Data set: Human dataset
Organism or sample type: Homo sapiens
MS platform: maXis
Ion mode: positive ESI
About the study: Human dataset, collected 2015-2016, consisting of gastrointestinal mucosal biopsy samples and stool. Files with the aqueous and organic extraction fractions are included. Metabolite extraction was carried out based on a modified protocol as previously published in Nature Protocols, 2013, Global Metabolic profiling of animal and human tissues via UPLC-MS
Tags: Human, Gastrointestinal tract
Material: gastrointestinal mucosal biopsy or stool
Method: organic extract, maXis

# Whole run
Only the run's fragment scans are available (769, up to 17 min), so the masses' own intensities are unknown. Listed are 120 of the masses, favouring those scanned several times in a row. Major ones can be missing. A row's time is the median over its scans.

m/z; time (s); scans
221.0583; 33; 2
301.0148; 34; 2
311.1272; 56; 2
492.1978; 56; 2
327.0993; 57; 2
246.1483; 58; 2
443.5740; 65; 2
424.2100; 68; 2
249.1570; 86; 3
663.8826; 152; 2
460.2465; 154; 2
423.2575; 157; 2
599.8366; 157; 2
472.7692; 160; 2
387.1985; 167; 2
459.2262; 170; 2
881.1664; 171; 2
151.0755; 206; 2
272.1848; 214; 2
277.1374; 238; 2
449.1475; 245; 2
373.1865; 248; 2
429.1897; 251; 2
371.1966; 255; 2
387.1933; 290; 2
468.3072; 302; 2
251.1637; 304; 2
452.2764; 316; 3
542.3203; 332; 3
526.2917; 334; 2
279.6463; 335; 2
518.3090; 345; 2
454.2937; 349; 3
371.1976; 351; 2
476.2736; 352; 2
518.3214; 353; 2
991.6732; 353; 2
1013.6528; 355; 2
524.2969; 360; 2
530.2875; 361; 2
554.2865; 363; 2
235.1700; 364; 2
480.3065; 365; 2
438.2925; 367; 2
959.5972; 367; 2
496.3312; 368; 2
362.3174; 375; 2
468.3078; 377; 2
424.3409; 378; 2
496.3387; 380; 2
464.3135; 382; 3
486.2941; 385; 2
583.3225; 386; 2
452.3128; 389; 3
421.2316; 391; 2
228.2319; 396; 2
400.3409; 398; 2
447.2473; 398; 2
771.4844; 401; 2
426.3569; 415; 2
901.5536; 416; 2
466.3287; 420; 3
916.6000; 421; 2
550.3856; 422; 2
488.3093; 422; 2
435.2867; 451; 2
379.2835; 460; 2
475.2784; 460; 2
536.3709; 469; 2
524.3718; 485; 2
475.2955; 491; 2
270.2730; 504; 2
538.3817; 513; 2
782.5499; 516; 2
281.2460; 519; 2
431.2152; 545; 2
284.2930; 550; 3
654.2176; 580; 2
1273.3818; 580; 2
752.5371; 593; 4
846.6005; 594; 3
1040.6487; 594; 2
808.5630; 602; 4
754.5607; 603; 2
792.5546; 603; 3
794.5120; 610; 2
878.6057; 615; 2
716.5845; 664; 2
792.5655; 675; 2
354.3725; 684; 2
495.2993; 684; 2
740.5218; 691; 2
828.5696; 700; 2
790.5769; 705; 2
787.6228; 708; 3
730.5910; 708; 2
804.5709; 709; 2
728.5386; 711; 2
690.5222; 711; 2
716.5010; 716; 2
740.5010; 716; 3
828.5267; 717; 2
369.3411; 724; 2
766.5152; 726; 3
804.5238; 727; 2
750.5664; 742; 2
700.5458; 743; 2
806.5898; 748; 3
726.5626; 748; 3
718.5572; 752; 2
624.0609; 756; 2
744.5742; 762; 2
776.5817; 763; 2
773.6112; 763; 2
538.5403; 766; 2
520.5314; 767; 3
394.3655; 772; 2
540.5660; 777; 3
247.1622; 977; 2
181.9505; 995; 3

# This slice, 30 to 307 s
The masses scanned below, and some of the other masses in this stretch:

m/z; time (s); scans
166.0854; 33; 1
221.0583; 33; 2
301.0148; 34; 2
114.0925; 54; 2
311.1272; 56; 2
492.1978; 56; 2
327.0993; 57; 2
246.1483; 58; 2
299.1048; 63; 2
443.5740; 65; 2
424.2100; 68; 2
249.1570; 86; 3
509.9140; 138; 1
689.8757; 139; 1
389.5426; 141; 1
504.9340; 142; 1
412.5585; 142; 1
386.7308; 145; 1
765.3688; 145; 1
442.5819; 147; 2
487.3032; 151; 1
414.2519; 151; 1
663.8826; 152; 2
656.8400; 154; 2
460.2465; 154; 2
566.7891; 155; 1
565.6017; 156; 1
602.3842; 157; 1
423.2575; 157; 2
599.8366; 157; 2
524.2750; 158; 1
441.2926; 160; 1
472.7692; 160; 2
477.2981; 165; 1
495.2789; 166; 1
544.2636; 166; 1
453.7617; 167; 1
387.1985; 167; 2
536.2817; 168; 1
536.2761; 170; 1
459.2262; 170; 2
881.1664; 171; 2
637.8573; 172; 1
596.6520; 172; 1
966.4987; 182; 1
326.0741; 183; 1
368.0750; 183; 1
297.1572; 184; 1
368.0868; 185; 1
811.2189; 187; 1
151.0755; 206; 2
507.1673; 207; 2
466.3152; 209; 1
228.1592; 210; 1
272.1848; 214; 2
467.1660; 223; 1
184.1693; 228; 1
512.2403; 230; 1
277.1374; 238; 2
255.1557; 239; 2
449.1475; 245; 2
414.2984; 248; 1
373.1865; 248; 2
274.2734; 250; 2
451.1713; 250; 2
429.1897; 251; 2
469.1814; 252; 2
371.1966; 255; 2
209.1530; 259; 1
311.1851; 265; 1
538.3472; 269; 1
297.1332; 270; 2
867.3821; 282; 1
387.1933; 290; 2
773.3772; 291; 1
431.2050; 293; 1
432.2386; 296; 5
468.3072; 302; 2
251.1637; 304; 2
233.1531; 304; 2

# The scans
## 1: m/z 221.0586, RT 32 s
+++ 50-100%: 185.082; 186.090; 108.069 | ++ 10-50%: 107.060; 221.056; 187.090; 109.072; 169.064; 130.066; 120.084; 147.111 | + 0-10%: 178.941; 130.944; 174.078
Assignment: Likely formula C10H9ClN4 ([M+H]+, ion C10H10ClN4+).
Peaks:
185.082: C10H9N4+
130.066: C9H8N+
107.060: C6H7N2+

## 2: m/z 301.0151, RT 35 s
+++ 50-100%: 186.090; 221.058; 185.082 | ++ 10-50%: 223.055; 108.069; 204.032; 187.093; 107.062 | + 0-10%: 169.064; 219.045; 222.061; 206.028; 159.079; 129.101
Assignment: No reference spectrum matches. Ranked ion formulas (unconfirmed): C10H10ClN4O3S+, score 0.19. Neutral losses: SO3 to 221.058.

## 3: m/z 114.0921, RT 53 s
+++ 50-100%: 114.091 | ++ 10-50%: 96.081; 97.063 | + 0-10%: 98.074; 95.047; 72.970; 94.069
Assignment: Composition C6H12NO+; not identified further. A better scan would help confirm this.

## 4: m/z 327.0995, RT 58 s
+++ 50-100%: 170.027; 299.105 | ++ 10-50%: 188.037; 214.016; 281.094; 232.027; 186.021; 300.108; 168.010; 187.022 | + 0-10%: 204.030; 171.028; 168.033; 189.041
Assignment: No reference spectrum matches. Ranked ion formulas (unconfirmed): C14H19N2O5S+, score 0.72. If right, neutral C14H18N2O5S, [M+H]+. If C14H19N2O5S+: peaks explained: 299.105 C13H19N2O4S+, 281.094 C13H17N2O3S+, 232.027 C8H10NO5S+, 214.016 C8H8NO4S+, 204.030 C10H6NO4+, 188.037 C7H10NO3S+, 187.022 C11H7OS+, 186.021 C7H8NO3S+, 170.027 C7H8NO2S+, 168.033 C4H10NO4S+. Neutral losses: CO to 299.105, CH2O2 to 281.094.

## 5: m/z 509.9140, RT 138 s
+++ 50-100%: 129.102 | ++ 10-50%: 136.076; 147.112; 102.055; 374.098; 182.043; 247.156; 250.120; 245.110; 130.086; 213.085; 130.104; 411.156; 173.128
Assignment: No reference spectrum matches. No formula scored well. Small ions: 147.112 C6H15N2O2+, 102.055 C4H8NO2+.

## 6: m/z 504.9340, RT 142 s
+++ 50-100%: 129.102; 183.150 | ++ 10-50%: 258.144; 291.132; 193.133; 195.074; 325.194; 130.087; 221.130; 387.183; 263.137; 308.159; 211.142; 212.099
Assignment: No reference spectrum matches. No formula scored well.

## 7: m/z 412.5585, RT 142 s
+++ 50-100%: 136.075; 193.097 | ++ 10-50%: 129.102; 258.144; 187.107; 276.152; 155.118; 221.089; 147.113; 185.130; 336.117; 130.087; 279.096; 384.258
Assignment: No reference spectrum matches. No formula scored well.

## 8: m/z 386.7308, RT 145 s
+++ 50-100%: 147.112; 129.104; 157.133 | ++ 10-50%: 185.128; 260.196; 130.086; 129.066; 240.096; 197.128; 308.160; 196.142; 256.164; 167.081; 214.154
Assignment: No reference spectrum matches. No formula scored well. Small ions: 147.112 C6H15N2O2+, 129.104 C6H13N2O+.

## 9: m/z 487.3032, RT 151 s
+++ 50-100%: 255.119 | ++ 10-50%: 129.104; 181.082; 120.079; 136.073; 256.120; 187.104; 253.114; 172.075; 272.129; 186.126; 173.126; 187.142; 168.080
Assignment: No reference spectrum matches. No formula scored well.

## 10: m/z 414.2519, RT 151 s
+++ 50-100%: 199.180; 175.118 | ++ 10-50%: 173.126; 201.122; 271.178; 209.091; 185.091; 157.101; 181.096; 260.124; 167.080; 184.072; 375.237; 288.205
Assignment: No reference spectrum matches. No formula scored well.

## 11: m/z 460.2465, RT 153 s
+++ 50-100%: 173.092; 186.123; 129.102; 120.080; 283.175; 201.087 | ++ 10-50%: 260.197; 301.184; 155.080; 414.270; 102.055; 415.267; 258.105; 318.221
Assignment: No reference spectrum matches. Ranked ion formulas (unconfirmed): C21H38N3O6S+, score 0.11. Small ions: 102.055 C4H8NO2+.

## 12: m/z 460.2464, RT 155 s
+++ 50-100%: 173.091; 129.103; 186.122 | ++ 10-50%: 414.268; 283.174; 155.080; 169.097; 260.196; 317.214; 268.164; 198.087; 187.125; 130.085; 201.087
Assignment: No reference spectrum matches. No formula scored well. Small ions: 129.103 C6H13N2O+.

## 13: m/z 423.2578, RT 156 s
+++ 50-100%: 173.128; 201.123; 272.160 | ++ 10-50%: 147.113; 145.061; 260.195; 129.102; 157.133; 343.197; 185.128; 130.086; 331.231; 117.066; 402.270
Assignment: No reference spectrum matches. No formula scored well.

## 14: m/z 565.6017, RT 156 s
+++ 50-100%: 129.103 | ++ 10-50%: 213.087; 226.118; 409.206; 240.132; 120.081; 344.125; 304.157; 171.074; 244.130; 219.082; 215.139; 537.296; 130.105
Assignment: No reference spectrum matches. No formula scored well. Small ions: 120.081 C8H10N+.

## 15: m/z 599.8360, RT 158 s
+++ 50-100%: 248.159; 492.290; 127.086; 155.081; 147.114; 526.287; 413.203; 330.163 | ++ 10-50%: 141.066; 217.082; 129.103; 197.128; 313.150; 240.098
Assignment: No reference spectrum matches. No formula scored well. Small ions: 129.103 C6H13N2O+.

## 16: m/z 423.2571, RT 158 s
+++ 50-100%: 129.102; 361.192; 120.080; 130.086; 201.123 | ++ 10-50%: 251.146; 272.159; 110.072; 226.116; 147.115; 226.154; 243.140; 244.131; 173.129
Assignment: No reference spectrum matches. No formula scored well.

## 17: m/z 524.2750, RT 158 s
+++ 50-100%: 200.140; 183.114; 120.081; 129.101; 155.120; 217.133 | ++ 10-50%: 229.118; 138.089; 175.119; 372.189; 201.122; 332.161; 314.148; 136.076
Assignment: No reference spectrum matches. No formula scored well. Small ions: 120.081 C8H10N+.

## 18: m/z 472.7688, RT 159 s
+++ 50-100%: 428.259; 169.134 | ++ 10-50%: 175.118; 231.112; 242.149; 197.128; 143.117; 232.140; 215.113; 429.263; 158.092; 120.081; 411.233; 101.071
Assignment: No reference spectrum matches. No formula scored well. Small ions: 120.081 C8H10N+, 101.071 C4H9N2O+.

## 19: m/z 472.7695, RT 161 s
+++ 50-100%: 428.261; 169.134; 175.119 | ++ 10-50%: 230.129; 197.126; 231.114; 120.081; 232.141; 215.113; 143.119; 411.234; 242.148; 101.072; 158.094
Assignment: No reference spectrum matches. No formula scored well. Small ions: 143.119 C7H15N2O+, 120.081 C8H10N+, 101.072 C4H9N2O+.

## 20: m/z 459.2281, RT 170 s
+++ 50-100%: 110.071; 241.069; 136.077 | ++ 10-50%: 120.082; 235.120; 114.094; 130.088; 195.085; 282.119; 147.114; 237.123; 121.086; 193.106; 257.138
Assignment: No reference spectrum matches. No formula scored well. Small ions: 136.077 C8H10NO+.

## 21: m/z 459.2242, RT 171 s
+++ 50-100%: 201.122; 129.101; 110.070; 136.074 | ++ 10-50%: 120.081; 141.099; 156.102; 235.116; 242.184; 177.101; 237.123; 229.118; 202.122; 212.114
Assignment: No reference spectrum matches. No formula scored well. Small ions: 120.081 C8H10N+.

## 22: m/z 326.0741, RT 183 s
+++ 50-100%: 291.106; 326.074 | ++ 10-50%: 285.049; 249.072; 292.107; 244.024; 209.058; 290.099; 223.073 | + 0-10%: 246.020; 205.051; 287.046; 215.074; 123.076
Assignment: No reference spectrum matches. No formula scored well. Neutral losses: HCl to 290.099.

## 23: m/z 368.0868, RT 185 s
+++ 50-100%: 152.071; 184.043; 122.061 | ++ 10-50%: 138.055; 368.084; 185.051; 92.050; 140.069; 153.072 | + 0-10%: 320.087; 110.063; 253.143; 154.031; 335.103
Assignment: Formula C16H15F2N3O3S, ion [M+H]+. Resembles Pantoprazole sulfide (COc1ccnc(CSc2nc3cc(OC(F)F)ccc3[nH]2)c1OC) but not peak for peak; possibly an isomer.

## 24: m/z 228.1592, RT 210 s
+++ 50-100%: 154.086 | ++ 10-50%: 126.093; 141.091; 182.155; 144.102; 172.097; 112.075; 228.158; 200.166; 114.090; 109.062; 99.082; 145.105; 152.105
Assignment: Likely formula C12H21NO3 ([M+H]+, ion C12H22NO3+).
Peaks:
228.158: C12H22NO3+ precursor
200.166: C11H22NO2+
182.155: C11H20NO+
172.097: C8H14NO3+
154.086: C8H12NO2+
144.102: C7H14NO2+
141.091: C8H13O2+
126.093: C7H12NO+
114.090: C6H12NO+
112.075: C6H10NO+
99.082: C6H11O+

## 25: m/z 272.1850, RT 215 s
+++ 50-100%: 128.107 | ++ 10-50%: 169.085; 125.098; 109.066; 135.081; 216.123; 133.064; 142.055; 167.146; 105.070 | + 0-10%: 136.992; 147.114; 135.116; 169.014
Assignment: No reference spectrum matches. Ranked ion formulas (unconfirmed): C14H26NO4+, score 0.52. If right, neutral C14H25NO4, [M+H]+. If C14H26NO4+: assigned product ions: 216.123 C10H18NO4+, 169.085 C9H13O3+, 135.116 C10H15+, 135.081 C9H11O+, 133.064 C9H9O+, 128.107 C7H14NO+, 109.066 C7H9O+, 105.070 C8H9+. Neutral losses: C4H8 to 216.123.

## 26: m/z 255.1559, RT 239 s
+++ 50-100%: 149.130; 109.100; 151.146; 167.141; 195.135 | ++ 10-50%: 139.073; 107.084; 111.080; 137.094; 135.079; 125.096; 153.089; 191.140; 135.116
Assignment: Ion formula probably C12H24NaO4+. A better scan would help confirm this.
Peaks:
195.135: C10H20NaO2+
191.140: C11H20NaO+
167.141: C9H20NaO+
153.089: C7H14NaO2+
139.073: C6H12NaO2+
137.094: C7H14NaO+
135.079: C7H12NaO+
125.096: C8H13O+
111.080: C7H11O+

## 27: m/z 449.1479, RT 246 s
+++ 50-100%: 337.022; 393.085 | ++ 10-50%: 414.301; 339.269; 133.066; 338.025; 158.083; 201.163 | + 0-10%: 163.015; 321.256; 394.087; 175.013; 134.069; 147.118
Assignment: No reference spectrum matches. No formula scored well. Neutral losses: C4H8 to 393.085.

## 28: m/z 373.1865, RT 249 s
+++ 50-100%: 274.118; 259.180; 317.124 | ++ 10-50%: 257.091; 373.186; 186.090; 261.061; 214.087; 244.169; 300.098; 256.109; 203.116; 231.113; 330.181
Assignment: Reads as calcium adduct ion (CaC15H31N3O5+).

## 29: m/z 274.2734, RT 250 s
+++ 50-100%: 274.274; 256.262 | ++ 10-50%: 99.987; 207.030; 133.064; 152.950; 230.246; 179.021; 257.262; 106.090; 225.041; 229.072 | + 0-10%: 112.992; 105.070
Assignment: Composition C16H36NO2+; not identified further.

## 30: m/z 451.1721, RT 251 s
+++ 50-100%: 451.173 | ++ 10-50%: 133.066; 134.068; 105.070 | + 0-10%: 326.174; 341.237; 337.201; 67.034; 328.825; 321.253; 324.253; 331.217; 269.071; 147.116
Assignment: Composition C24H28NaO7+; not identified further. This ion alone may not settle the call.

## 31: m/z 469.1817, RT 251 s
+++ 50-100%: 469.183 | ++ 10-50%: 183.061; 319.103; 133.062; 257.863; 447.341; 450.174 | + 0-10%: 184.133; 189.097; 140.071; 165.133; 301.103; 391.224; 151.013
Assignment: Ion formula probably C24H30NaO8+. A better scan would help confirm this.

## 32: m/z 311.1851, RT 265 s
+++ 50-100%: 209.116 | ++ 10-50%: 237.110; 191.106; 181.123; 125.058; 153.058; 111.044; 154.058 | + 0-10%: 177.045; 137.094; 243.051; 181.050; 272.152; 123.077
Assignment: Ion formula probably C17H27O5+.
Peaks:
209.116: C12H17O3+
191.106: C12H15O2+
181.123: C11H17O2+
181.050: C9H9O4+
111.044: C6H7O2+

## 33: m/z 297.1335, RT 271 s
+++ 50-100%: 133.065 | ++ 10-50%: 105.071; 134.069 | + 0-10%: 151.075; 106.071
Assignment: Likely formula C15H20O6 ([M+H]+, ion C15H21O6+). A better scan would help confirm this.
Peaks:
151.075: C9H11O2+
133.065: C9H9O+
105.071: C8H9+

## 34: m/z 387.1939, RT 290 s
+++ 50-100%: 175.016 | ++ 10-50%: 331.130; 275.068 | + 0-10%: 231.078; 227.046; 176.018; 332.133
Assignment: Ion formula probably C19H32O6P+.
Peaks:
331.130: C15H24O6P+
275.068: C11H16O6P+
231.078: C10H16O4P+
227.046: C10H12O4P+
175.016: C6H8O4P+
Ranked candidates for C19H31O6P [M+H]+:
CC(C)(C)c1ccc(OP2(=O)OCC(CO)(CO)CO2)c(C(C)(C)C)c1 (in silico) (18%)
not listed (82%)

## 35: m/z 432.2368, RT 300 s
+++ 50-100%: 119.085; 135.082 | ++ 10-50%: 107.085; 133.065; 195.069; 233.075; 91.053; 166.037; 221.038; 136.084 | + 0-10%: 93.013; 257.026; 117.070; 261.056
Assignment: Ion formula probably C24H34NO6+.
Peaks:
133.065: C9H9O+
119.085: C9H11+
117.070: C9H9+
107.085: C8H11+

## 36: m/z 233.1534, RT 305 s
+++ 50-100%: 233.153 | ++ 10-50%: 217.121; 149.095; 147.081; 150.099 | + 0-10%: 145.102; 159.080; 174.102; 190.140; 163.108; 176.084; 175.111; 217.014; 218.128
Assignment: Composition C15H21O2+; not identified further.

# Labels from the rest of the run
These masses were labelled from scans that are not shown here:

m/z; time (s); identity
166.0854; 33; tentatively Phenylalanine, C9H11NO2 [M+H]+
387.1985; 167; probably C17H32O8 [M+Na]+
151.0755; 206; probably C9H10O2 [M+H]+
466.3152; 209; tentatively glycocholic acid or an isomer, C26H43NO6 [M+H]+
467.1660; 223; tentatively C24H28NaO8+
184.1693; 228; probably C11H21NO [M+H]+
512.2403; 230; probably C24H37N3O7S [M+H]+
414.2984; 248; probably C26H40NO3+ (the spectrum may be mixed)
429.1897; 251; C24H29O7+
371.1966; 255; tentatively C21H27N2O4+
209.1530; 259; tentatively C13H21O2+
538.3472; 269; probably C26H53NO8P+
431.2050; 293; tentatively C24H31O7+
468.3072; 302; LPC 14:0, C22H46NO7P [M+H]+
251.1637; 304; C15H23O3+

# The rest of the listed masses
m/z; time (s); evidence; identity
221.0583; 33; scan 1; probably C10H9ClN4 [M+H]+
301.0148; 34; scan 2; unknown
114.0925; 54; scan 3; probably C6H12NO+
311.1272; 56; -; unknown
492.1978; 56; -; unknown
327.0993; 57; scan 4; unknown
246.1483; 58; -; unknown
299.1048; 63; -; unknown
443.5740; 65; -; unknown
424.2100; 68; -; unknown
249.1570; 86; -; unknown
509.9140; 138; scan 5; unknown
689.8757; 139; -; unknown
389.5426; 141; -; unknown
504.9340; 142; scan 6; unknown
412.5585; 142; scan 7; unknown
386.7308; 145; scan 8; unknown
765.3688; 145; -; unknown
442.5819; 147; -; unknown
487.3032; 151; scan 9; unknown
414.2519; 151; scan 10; unknown
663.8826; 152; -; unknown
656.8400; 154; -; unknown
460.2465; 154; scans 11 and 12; unknown
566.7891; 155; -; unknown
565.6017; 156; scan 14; unknown
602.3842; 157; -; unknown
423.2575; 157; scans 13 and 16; unknown
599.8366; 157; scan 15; unknown
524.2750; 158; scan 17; unknown
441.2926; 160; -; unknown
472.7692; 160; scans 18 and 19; unknown
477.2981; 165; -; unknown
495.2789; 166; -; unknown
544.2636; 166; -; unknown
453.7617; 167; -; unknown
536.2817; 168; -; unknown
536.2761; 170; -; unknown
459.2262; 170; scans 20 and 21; unknown
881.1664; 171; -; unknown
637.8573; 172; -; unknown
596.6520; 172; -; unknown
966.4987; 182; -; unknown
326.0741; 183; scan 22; unknown
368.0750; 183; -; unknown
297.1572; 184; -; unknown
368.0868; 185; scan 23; tentatively Pantoprazole sulfide or an isomer, C16H15F2N3O3S [M+H]+
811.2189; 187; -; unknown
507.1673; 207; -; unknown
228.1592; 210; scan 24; probably C12H21NO3 [M+H]+
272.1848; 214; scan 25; unknown
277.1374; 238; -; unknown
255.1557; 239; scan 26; tentatively C12H24NaO4+
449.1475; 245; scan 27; unknown
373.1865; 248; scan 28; probably a calcium adduct ion
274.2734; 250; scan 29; probably C16H36NO2+
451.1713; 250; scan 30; probably C24H28NaO7+
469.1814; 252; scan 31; tentatively C24H30NaO8+
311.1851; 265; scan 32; tentatively C17H27O5+
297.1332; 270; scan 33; probably C15H20O6 [M+H]+
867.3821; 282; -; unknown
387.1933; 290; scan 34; tentatively C19H32O6P+
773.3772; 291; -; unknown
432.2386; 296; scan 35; tentatively C24H34NO6+
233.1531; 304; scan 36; probably C15H21O2+